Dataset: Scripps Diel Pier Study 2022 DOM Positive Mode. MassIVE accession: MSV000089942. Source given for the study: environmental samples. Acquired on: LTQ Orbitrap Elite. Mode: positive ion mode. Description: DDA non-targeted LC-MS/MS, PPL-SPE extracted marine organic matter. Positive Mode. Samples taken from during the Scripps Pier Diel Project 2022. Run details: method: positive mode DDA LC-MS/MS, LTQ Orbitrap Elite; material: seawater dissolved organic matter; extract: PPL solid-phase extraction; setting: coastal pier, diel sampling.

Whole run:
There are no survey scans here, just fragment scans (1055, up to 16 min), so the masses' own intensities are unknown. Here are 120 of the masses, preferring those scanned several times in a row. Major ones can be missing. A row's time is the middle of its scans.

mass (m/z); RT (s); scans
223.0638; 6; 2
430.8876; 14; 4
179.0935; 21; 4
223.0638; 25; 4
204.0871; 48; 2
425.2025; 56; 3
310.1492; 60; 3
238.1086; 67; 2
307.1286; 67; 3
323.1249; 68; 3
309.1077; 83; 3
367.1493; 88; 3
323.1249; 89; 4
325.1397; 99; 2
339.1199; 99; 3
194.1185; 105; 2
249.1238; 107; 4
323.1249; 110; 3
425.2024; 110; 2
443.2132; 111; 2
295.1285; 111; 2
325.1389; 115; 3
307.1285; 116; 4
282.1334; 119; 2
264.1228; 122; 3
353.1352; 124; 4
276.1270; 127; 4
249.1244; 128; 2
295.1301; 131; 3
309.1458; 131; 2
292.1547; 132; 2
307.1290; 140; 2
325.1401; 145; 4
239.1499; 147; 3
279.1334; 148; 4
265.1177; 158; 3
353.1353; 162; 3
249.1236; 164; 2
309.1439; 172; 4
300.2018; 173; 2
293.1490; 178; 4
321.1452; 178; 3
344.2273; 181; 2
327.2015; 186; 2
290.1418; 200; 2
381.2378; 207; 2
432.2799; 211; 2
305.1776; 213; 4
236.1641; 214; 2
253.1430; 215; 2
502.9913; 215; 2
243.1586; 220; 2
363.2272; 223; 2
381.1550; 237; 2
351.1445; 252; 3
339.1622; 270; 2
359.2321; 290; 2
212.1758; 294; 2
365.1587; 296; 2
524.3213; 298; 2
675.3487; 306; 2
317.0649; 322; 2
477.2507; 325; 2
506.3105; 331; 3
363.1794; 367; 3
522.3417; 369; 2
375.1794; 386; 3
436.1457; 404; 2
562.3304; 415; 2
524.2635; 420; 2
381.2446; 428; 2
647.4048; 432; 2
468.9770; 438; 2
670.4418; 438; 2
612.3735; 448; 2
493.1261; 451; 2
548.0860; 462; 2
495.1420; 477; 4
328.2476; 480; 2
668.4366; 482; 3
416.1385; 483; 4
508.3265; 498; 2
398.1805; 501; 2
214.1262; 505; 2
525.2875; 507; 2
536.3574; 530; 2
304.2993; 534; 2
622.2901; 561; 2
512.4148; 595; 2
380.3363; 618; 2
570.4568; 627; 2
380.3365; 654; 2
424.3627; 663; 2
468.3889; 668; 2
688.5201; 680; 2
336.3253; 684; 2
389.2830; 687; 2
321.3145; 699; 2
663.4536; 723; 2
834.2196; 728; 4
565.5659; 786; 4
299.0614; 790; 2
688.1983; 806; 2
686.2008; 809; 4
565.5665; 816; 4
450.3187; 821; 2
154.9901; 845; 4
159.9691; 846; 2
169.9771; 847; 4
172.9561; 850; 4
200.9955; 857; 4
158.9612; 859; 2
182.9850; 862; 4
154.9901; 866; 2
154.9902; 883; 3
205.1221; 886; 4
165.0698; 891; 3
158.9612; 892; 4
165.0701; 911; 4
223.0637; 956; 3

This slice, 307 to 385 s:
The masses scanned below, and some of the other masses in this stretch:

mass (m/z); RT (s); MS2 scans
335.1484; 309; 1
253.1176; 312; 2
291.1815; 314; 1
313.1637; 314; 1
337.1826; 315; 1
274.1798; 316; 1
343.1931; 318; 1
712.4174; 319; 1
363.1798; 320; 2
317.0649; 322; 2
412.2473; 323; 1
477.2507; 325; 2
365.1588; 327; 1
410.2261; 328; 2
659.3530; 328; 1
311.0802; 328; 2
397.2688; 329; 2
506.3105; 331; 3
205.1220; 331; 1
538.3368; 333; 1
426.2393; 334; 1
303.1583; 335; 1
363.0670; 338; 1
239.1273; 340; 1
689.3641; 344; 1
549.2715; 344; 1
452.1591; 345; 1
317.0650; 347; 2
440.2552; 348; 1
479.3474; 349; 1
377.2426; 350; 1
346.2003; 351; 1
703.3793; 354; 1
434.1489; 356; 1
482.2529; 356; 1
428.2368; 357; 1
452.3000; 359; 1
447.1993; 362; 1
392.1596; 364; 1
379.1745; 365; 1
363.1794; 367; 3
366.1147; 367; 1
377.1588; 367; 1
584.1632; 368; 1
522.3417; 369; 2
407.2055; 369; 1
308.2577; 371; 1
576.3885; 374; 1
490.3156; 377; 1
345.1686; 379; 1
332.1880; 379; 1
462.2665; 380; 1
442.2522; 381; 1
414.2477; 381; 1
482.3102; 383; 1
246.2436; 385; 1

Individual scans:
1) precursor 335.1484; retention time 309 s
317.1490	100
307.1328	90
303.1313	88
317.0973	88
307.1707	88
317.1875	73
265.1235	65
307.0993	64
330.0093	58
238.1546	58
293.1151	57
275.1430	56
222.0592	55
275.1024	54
Tentative composition C18H23O6+. This scan alone may not settle the call.

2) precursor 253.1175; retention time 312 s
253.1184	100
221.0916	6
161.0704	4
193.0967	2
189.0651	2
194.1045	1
Ion C12H17N2O4+, likely [M+H]+ of C12H16N2O4; structure open.
Peak formulas, by exact mass:
  253.1184 C12H17N2O4+ precursor
  221.0916 C11H13N2O3+ loss of CH4O
  194.1045 C10H14N2O2+•
  193.0967 C10H13N2O2+ loss of C2H4O2
  189.0651 C10H9N2O2+
  161.0704 C9H9N2O+ loss of C3H8O3
Possible structures for C12H16N2O4 [M+H]+ (probability):
  11% COC(=O)Nc1cc(C)c(NC(=O)OC)cc1C (in silico)
  7% methyl 3-[5-(3-methoxy-3-oxopropyl)pyrazin-2-yl]propanoate, COC(=O)CCc1cnc(CCC(=O)OC)cn1
  3% COC(=O)CCc1cnc(CCC(=O)OC)nc1
  79% none of these

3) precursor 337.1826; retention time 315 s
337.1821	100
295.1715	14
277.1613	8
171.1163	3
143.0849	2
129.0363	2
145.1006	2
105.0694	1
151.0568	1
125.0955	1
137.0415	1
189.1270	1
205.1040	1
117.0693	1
Tentative composition C19H29O3S+.
Peak formulas, by exact mass:
  337.1821 C19H29O3S+ precursor
  295.1715 C17H27O2S+ loss of C2H2O
  277.1613 C17H25OS+ loss of C2H4O2
  205.1040 C13H17S+
  189.1270 C13H17O+
  171.1163 C13H15+
  151.0568 C9H11S+
  145.1006 C11H13+
  143.0849 C11H11+
  137.0415 C8H9S+
  129.0363 C6H9OS+
  125.0955 C8H13O+
  117.0693 C9H9+
  105.0694 C8H9+

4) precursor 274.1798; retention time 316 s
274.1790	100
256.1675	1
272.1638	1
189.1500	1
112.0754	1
Ion C17H24NO2+, likely [M+H]+ of C17H23NO2; structure open.
Peak formulas, by exact mass:
  274.1790 C17H24NO2+ precursor
  256.1675 C17H22NO+ loss of H2O
  189.1500 C13H19N+•
  112.0754 C6H10NO+

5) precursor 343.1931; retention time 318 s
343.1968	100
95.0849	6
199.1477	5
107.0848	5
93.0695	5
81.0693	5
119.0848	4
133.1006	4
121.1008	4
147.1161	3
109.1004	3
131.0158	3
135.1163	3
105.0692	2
Ranked ion formulas (unconfirmed): C18H31O4S+, score 0.57; C21H28ClN2+, score 0.16. Under C18H31O4S+: assigned ions: 199.1477 C15H19+, 147.1161 C11H15+, 135.1163 C10H15+, 133.1006 C10H13+, 131.0158 C5H7O2S+, 121.1008 C9H13+, 119.0848 C9H11+, 109.1004 C8H13+, 107.0848 C8H11+, 105.0692 C8H9+, 95.0849 C7H11+, 93.0695 C7H9+, 81.0693 C6H9+. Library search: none.

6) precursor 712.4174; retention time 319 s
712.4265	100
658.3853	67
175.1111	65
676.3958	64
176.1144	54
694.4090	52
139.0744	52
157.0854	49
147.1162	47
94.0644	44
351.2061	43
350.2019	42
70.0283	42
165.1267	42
Precursor loses 2 H2O to 676.3958, 3 H2O to 658.3853. By mass alone: 165.1267 C11H17O+, 157.0854 C8H13O3+, 147.1162 C11H15+, 94.0644 C6H8N+, 70.0283 C3H4NO+. No formula scored well. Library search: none.

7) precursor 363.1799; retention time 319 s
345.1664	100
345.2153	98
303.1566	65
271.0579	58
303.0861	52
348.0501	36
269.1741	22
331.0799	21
Composition C20H27O6+; not identified further.

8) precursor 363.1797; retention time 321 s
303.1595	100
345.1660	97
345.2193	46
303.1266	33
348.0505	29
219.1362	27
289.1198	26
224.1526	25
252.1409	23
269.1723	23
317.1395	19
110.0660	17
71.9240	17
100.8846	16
Tentative composition C20H27O6+.

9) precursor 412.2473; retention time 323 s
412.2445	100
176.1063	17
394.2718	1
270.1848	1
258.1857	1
Tentative composition C25H34NO4+. Class: Prenol lipids.
Peak formulas, by exact mass:
  412.2445 C25H34NO4+ precursor
  270.1848 C18H24NO+
  176.1063 C11H14NO+

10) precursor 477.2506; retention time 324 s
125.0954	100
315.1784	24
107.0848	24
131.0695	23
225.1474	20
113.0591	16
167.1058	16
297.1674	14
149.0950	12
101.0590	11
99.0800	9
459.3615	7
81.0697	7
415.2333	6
By mass alone: 167.1058 C10H15O2+, 149.0950 C10H13O+, 131.0695 C6H11O3+, 125.0954 C8H13O+, 113.0591 C6H9O2+, 107.0848 C8H11+, 101.0590 C5H9O2+, 99.0800 C6H11O+, 81.0697 C6H9+. Ranked ion formulas (unconfirmed): C25H38N2O5P+, score 0.45. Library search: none.

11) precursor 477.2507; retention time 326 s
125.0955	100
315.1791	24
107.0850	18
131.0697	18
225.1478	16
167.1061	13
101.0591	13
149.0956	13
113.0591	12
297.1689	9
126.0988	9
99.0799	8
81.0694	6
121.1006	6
By mass alone: 167.1061 C10H15O2+, 149.0956 C10H13O+, 131.0697 C6H11O3+, 125.0955 C8H13O+, 121.1006 C9H13+, 113.0591 C6H9O2+, 107.0850 C8H11+, 101.0591 C5H9O2+, 99.0799 C6H11O+, 81.0694 C6H9+. Ranked ion formulas (unconfirmed): C23H41O8S+, score 0.24. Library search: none.

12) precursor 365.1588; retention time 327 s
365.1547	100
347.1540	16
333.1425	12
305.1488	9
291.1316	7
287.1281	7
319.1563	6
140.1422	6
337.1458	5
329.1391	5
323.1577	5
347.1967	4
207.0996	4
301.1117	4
Ion C19H25O7+, likely [M+H]+ of C19H24O7; structure open.

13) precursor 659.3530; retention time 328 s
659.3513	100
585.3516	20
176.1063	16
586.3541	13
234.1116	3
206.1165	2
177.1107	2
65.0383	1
Precursor loses C2H2O3 to 585.3516. By mass alone: 65.0383 C5H5+. No formula scored well. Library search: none.

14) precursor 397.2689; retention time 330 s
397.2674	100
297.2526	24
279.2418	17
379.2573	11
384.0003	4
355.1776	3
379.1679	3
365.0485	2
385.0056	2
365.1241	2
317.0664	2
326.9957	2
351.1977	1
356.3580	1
Tentative composition C21H37N2O5+. This scan alone may not settle the call.
Peak formulas, by exact mass:
  397.2674 C21H37N2O5+ precursor
  379.2573 C21H35N2O4+ loss of H2O
  297.2526 C17H33N2O2+
  279.2418 C17H31N2O+

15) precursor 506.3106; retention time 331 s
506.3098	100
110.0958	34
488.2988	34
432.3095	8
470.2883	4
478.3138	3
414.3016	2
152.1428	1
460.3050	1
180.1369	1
Tentative composition C28H44NO7+.
Peak formulas, by exact mass:
  506.3098 C28H44NO7+ precursor
  488.2988 C28H42NO6+ loss of H2O
  478.3138 C27H44NO6+ loss of CO
  470.2883 C28H40NO5+ loss of 2 H2O
  432.3095 C26H42NO4+ loss of C2H2O3
  110.0958 C7H12N+

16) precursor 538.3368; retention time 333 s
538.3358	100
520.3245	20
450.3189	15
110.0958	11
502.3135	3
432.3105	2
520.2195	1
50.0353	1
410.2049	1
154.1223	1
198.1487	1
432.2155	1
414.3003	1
[M+H]+ of C29H47NO8; best candidate, uncertain: Sabadine, CC(=O)OC1CCC2(C)C(CCC3C2CC2(O)C4CN5CC(C)CCC5C(C)(O)C4(O)C(O)CC32O)C1O.
Peak formulas, by exact mass:
  538.3358 C29H48NO8+ precursor
  520.3245 C29H46NO7+ loss of H2O
  502.3135 C29H44NO6+ loss of 2 H2O
  450.3189 C26H44NO5+ loss of C3H4O3
  110.0958 C7H12N+
Possible structures for C29H47NO8 [M+H]+ (probability):
  50% Sabadine, CC(=O)OC1CCC2(C)C(CCC3C2CC2(O)C4CN5CC(C)CCC5C(C)(O)C4(O)C(O)CC32O)C1O
  50% none of these

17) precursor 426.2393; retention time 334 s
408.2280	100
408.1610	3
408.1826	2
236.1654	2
Ion C23H37ClNO4+, likely [M+H]+ of C23H36ClNO4; structure open.
Peak formulas, by exact mass:
  408.2280 C23H35ClNO3+ loss of H2O
Possible structures for C23H36ClNO4 [M+H]+ (probability):
  44% CC(=CCC1CCCC2(CCCC2C(C)C=CC(O)C=C(Cl)CCO)N1)C(=O)O
  56% none of these

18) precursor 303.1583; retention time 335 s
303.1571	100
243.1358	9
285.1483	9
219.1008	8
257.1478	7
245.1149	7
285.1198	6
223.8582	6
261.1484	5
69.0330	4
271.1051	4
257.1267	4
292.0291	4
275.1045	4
Composition C18H23O4+; not identified further. This scan alone may not settle the call.

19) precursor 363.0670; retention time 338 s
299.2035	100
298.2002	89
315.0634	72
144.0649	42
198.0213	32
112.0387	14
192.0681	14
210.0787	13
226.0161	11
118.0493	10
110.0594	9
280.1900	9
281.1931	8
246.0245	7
Precursor loses CH4S to 315.0634. By mass alone: 144.0649 C6H10NO3+, 118.0493 C4H8NO3+, 112.0387 C5H6NO2+, 110.0594 C6H8NO+. No formula scored well. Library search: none.

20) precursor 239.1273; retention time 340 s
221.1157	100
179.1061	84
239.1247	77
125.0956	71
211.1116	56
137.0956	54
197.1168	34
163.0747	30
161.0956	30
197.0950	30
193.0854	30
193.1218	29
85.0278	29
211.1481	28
Ion C13H19O4+, likely [M+H]+ of C13H18O4; structure open.
Peak formulas, by exact mass:
  239.1247 C13H19O4+ precursor
  221.1157 C13H17O3+ loss of H2O
  197.1168 C11H17O3+ loss of C2H2O
  193.1218 C12H17O2+ loss of CH2O2
  193.0854 C11H13O3+ loss of C2H6O
  179.1061 C11H15O2+ loss of C2H4O2
  163.0747 C10H11O2+ loss of C3H8O2
  161.0956 C11H13O+ loss of C2H6O3
  137.0956 C9H13O+
  125.0956 C8H13O+
  85.0278 C4H5O2+

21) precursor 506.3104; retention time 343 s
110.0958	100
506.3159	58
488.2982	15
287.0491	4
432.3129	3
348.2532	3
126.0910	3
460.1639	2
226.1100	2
Precursor loses H2O to 488.2982. By mass alone: 110.0958 C7H12N+. No formula scored well. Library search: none.

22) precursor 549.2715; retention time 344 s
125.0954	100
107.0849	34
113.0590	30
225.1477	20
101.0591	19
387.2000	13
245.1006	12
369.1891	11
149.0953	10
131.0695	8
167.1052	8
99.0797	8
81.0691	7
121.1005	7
Ranked ion formulas (unconfirmed): C26H45O10S+, score 0.68. If right, neutral C26H44O10S, [M+H]+. Under C26H45O10S+: peaks explained: 387.2000 C19H31O8+, 369.1891 C19H29O7+, 245.1006 C11H17O6+, 225.1477 C13H21O3+, 167.1052 C10H15O2+, 149.0953 C10H13O+, 131.0695 C6H11O3+, 125.0954 C8H13O+, 121.1005 C9H13+, 113.0590 C6H9O2+, 107.0849 C8H11+, 101.0591 C5H9O2+, 99.0797 C6H11O+, 81.0691 C6H9+. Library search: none.

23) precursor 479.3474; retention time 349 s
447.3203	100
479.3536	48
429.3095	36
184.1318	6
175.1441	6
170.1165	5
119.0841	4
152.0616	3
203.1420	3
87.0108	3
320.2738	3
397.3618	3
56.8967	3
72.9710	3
Ion C27H47N2O5+, likely [M+H]+ of C27H46N2O5; structure open.
Peak formulas, by exact mass:
  447.3203 C26H43N2O4+ loss of CH4O
  429.3095 C26H41N2O3+
  184.1318 C10H18NO2+
  175.1441 C8H19N2O2+
  170.1165 C9H16NO2+
  119.0841 C9H11+

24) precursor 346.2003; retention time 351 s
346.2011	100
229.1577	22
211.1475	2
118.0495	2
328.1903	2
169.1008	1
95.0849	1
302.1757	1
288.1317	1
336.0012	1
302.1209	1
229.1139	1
Composition C20H28NO4+; not identified further.
Peak formulas, by exact mass:
  346.2011 C20H28NO4+ precursor
  229.1577 C16H21O+
  211.1475 C16H19+
  169.1008 C13H13+
  118.0495 C4H8NO3+
  95.0849 C7H11+

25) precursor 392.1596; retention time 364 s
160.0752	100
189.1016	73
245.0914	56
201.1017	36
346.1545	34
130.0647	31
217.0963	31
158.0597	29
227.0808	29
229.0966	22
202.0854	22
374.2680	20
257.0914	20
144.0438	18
Ion C22H22N3O4+, likely [M+H]+ of C22H21N3O4; structure open.
Peak formulas, by exact mass:
  257.0914 C14H13N2O3+
  245.0914 C13H13N2O3+
  229.0966 C13H13N2O2+
  227.0808 C13H11N2O2+
  217.0963 C12H13N2O2+
  202.0854 C12H12NO2+
  201.1017 C12H13N2O+
  189.1016 C11H13N2O+
  160.0752 C10H10NO+
  158.0597 C10H8NO+
  144.0438 C9H6NO+
  130.0647 C9H8N+
Possible structures for C22H21N3O4 [M+H]+ (probability):
  23% N#CCCOc1ccc(C2OC(c3c[nH]c4ccccc34)C(=O)NC2CO)cc1
  13% N#CCCOc1ccc(C(O)C2COC(c3c[nH]c4ccccc34)C(=O)N2)cc1
  64% none of these

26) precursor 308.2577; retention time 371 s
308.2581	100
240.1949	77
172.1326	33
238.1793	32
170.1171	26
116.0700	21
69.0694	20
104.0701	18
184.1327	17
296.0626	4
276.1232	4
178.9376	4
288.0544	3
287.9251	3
Composition C19H34NO2+; not identified further.
Peak formulas, by exact mass:
  308.2581 C19H34NO2+ precursor
  240.1949 C14H26NO2+ loss of C5H8
  238.1793 C14H24NO2+ loss of C5H10
  184.1327 C10H18NO2+
  172.1326 C9H18NO2+
  170.1171 C9H16NO2+
  116.0700 C5H10NO2+
  104.0701 C4H10NO2+
  69.0694 C5H9+

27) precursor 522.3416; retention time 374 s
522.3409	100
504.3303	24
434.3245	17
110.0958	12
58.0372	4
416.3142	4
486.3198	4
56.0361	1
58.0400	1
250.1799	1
Tentative composition C29H48NO7+.
Peak formulas, by exact mass:
  522.3409 C29H48NO7+ precursor
  504.3303 C29H46NO6+ loss of H2O
  486.3198 C29H44NO5+ loss of 2 H2O
  434.3245 C26H44NO4+ loss of C3H4O3
  416.3142 C26H42NO3+
  110.0958 C7H12N+

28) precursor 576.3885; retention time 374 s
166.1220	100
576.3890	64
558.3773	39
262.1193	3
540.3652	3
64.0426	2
Tentative composition C33H54NO7+.
Peak formulas, by exact mass:
  576.3890 C33H54NO7+ precursor
  558.3773 C33H52NO6+ loss of H2O
  166.1220 C10H16NO+

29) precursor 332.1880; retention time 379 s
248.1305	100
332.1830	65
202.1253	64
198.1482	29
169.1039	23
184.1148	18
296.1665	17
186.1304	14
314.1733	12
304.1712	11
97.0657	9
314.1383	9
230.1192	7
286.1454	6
Precursor loses 2 H2O to 296.1665, C6H10O4 to 186.1304. Ranked ion formulas (unconfirmed): C16H30NO4S+, score 0.66. If right, neutral C16H29NO4S, [M+H]+. Under C16H30NO4S+: fragments: 296.1665 C16H26NO2S+, 286.1454 C14H24NO3S+, 248.1305 C11H22NO3S+, 230.1192 C11H20NO2S+, 202.1253 C10H20NOS+, 198.1482 C11H20NO2+, 186.1304 C10H20NS+, 184.1148 C10H18NS+, 169.1039 C10H17S+. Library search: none.

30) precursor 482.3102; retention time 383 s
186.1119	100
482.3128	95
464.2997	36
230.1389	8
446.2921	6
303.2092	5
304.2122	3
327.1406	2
Ranked ion formulas (unconfirmed): C26H44NO7+, score 0.94. If right, neutral C26H43NO7, [M+H]+. Under C26H44NO7+: peaks explained: 464.2997 C26H42NO6+, 303.2092 C23H27+, 186.1119 C9H16NO3+. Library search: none.

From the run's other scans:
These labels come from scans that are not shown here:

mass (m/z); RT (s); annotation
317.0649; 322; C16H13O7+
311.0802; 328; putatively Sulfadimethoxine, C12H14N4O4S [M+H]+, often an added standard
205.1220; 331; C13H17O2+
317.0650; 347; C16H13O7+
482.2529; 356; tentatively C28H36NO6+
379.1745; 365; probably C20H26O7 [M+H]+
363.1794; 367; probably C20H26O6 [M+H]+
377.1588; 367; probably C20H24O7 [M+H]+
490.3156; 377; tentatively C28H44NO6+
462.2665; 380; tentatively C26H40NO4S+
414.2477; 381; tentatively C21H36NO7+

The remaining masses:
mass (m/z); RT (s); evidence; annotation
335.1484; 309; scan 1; tentatively C18H23O6+
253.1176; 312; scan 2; probably C12H16N2O4 [M+H]+
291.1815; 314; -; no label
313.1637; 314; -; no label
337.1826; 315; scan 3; tentatively C19H29O3S+
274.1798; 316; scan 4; probably C17H23NO2 [M+H]+
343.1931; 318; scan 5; no label
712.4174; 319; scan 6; no label
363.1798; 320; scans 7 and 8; probably C20H27O6+
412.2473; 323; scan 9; tentatively C25H34NO4+
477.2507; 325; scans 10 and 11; no label
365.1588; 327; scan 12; probably C19H24O7 [M+H]+
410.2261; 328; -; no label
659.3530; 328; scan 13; no label
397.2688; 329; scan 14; tentatively C21H37N2O5+
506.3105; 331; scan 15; tentatively C28H44NO7+
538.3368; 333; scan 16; tentatively Sabadine, C29H47NO8 [M+H]+
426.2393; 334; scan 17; probably C23H36ClNO4 [M+H]+
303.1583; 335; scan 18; probably C18H23O4+
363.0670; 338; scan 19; no label
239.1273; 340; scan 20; probably C13H18O4 [M+H]+
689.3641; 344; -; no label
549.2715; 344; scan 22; no label
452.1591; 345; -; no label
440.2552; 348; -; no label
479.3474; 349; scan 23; probably C27H46N2O5 [M+H]+
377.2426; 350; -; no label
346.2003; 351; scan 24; C20H28NO4+
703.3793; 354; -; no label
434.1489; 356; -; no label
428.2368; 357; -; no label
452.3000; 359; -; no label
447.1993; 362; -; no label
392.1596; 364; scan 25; probably C22H21N3O4 [M+H]+
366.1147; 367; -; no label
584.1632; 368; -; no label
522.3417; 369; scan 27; tentatively C29H48NO7+
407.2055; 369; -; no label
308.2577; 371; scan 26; C19H34NO2+
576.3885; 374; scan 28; tentatively C33H54NO7+
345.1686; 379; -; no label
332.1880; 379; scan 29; no label
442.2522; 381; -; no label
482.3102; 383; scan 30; no label
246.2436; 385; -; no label